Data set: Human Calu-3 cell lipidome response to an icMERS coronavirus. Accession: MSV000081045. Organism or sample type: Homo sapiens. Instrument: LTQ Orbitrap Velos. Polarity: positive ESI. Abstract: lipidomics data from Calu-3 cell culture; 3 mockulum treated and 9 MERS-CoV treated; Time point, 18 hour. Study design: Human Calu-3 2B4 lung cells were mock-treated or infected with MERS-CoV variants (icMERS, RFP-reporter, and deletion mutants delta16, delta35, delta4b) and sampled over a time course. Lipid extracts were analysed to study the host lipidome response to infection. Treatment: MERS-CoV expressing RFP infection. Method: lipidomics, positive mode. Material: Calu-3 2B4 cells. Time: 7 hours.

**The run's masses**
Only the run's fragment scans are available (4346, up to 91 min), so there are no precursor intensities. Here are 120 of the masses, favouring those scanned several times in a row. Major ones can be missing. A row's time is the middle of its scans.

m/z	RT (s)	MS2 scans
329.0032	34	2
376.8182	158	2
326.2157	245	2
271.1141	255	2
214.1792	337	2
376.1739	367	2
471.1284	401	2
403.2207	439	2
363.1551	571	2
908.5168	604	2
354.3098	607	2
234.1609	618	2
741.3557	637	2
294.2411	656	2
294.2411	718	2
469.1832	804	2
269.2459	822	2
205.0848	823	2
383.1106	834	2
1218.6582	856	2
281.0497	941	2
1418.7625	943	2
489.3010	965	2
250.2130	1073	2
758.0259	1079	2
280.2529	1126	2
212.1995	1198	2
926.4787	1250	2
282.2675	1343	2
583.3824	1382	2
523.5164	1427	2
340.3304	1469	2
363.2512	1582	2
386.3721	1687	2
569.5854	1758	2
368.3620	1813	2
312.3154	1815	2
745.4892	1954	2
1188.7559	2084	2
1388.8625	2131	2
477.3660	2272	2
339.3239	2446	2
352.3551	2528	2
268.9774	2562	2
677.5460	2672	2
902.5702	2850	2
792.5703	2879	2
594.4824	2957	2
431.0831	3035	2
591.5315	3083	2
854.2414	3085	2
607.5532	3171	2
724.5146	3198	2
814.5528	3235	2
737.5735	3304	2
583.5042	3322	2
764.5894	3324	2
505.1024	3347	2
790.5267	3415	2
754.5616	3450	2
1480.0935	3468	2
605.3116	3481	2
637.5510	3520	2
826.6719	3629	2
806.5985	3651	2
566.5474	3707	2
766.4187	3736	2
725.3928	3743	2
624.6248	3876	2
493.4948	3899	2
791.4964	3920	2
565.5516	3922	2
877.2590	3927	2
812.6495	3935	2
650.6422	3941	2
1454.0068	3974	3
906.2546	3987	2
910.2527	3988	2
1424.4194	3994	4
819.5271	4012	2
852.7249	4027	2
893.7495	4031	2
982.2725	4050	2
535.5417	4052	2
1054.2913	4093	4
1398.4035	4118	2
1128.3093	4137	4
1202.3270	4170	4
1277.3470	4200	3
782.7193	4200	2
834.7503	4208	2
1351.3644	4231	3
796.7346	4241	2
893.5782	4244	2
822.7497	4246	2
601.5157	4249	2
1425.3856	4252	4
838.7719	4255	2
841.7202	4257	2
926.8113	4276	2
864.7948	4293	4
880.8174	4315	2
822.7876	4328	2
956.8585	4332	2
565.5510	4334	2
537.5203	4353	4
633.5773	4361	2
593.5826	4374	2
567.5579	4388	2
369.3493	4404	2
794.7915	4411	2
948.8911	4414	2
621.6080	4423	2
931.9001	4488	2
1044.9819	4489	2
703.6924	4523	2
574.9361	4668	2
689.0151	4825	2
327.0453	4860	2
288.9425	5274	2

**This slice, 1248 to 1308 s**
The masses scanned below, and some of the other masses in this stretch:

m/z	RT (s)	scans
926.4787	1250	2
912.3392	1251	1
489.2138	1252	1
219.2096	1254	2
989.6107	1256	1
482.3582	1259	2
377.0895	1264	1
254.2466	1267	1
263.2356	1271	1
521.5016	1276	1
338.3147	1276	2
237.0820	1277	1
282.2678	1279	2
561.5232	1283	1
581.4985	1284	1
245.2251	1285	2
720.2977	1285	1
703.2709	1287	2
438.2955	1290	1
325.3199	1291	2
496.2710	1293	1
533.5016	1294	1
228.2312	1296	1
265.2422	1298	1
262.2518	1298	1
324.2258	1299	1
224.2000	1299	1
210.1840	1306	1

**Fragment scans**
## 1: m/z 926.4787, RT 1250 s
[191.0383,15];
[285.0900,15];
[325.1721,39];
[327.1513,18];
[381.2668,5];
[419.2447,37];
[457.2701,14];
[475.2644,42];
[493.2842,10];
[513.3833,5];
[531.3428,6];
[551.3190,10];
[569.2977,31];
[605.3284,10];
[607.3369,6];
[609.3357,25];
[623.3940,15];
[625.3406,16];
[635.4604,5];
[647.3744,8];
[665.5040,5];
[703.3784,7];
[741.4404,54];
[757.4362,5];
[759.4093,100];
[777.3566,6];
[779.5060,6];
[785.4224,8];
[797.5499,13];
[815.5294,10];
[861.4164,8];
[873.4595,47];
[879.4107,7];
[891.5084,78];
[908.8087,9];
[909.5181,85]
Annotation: Ion formula probably C57H68NO10+. (p = 0.56)

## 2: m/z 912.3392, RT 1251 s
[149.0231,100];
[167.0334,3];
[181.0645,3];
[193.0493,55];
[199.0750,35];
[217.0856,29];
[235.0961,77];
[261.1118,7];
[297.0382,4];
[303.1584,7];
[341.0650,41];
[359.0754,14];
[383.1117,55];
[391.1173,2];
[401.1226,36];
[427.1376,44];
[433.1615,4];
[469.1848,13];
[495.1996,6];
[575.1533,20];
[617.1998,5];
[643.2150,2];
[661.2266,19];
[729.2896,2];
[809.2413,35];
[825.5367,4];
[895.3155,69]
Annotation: Neutral losses: NH3 to 895.3155. Likely formula C49H50O16 ([M+NH4]+, ion C49H54NO16+). (p = 0.86)

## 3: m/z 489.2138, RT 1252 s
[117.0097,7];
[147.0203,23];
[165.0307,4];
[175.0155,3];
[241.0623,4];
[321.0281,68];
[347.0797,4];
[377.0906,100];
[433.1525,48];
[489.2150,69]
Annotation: Neutral losses: C4H8 to 433.1525. Formula candidates: C28H35NaO4P+ 0.17. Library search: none.

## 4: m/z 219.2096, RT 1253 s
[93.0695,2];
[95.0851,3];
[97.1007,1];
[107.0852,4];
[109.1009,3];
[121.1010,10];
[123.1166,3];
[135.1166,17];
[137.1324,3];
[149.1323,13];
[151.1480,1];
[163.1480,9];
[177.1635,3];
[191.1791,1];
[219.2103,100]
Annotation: Composition C16H27+; not identified further. (p = 1.00)

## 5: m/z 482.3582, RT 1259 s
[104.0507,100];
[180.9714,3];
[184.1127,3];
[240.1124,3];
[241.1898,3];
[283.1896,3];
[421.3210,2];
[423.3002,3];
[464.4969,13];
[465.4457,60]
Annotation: Composition C24H53NO6P+; not identified further. A better scan would help confirm this.

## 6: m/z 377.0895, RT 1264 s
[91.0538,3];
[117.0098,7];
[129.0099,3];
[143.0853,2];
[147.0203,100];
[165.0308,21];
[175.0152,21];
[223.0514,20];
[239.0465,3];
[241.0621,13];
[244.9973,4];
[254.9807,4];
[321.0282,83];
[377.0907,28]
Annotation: Likely metal adduct ion. (p = 0.66)

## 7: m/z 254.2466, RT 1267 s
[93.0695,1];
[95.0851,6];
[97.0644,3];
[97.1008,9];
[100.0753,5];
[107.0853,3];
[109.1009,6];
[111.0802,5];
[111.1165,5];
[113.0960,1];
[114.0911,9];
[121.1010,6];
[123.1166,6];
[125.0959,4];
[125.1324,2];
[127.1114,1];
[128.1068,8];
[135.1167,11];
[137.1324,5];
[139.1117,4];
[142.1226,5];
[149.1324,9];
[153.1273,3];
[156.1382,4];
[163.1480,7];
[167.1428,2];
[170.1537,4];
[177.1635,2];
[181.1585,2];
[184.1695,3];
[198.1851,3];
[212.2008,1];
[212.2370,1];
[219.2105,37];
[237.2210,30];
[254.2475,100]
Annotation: Likely formula C16H31NO ([M+H]+, ion C16H32NO+). (p = 0.91) Class: Fatty Acyls.

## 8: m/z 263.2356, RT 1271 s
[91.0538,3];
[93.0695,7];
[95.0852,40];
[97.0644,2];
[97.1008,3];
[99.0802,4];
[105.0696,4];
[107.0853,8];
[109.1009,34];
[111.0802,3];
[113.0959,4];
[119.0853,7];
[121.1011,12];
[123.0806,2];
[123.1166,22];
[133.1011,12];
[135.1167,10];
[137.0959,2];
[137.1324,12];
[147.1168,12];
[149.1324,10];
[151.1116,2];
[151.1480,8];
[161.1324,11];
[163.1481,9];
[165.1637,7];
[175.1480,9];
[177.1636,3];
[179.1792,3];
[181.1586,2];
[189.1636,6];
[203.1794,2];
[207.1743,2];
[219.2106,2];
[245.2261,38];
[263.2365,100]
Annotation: Neutral losses: H2O to 245.2261. Composition C18H31O+; not identified further. (p = 1.00) Class: Fatty Acyls.

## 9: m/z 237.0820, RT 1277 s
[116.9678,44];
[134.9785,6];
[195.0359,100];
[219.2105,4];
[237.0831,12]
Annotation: Likely inorganic or metal-containing ion. (p = 0.93)

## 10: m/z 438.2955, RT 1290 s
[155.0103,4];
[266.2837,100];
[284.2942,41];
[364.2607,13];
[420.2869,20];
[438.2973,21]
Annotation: Lipid LPE O-16:1 (C21H44NO6P, [M+H]+), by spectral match. The chain is known only by its carbons and double bonds.

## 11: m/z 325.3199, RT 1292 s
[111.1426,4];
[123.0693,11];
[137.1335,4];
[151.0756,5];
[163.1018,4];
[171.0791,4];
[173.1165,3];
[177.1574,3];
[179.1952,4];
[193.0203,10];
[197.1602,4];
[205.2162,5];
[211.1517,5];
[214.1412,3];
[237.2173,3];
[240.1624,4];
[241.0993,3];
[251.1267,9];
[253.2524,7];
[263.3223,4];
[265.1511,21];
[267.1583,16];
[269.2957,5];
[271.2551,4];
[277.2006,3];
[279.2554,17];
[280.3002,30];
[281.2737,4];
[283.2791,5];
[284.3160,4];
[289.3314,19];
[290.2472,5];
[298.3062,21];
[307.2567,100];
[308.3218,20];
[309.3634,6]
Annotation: Neutral losses: CH3NO to 280.3002. Ion formula probably C20H41N2O+. A better scan would help confirm this.

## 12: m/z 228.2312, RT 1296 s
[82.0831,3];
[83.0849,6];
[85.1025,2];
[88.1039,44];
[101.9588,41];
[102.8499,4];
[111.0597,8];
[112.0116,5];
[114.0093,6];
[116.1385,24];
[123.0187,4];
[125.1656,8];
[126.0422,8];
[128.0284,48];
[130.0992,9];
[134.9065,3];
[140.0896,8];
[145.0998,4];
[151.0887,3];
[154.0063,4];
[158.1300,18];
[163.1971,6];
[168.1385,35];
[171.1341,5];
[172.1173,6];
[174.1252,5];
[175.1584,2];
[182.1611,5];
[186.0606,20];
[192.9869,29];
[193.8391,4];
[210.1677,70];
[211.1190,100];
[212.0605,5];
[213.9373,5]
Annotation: Ion formula probably C14H30NO+. A better scan would help confirm this. Some main peaks are unassigned, so the spectrum may be mixed.

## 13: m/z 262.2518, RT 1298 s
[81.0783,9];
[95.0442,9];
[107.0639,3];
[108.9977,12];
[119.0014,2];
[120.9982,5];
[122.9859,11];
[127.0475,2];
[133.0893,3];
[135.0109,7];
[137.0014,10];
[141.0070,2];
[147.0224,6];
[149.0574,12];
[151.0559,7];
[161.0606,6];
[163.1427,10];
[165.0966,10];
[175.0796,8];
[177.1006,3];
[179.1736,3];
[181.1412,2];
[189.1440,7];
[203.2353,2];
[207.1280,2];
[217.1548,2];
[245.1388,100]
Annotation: Composition C18H32N+; not identified further. A better scan would help confirm this. Some main peaks are unassigned, so the spectrum may be mixed.

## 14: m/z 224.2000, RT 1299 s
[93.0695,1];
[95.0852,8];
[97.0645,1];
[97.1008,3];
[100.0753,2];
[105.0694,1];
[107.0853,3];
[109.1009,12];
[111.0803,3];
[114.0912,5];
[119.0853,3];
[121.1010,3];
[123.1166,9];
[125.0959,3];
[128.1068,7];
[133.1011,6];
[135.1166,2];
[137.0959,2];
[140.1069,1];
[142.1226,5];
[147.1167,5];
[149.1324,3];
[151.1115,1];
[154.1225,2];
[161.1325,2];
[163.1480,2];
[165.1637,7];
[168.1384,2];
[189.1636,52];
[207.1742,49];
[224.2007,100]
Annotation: Neutral losses: NH3 to 207.1742, H2O + NH3 to 189.1636. A weak lead: FA 14:2 amide, C14H25NO, [M+H]+. (p = 0.75)

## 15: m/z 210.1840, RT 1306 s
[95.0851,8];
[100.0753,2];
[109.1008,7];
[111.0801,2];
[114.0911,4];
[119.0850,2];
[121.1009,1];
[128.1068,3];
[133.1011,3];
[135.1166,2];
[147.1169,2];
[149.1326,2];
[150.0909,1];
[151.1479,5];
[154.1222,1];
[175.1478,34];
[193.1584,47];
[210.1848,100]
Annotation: Composition C13H24NO+; not identified further. (p = 0.99)

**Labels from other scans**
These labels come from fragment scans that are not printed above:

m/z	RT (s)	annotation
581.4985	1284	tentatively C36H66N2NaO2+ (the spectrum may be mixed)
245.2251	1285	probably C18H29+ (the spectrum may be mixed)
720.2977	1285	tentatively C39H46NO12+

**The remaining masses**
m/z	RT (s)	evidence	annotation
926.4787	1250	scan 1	tentatively C57H68NO10+
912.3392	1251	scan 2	probably C49H50O16 [M+NH4]+
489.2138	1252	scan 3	unknown
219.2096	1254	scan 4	C16H27+
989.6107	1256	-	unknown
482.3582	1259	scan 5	probably C24H53NO6P+
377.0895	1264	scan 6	probably a metal adduct ion
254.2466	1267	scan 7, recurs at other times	probably C16H31NO [M+H]+ (perhaps background, or a peak's tail)
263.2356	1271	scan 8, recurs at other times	C18H31O+ (perhaps background, or a peak's tail)
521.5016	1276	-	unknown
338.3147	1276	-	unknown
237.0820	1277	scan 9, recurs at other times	probably an inorganic or metal-containing ion (perhaps background, or a peak's tail)
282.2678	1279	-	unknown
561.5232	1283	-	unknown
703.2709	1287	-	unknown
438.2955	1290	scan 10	putatively LPE O-16:1, C21H44NO6P [M+H]+
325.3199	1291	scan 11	tentatively C20H41N2O+
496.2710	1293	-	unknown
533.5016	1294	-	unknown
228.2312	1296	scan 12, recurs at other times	tentatively C14H30NO+ (the spectrum may be mixed) (perhaps background, or a peak's tail)
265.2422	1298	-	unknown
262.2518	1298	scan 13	probably C18H32N+ (the spectrum may be mixed)
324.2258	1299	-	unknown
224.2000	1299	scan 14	tentatively FA 14:2 amide, C14H25NO [M+H]+
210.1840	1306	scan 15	C13H24NO+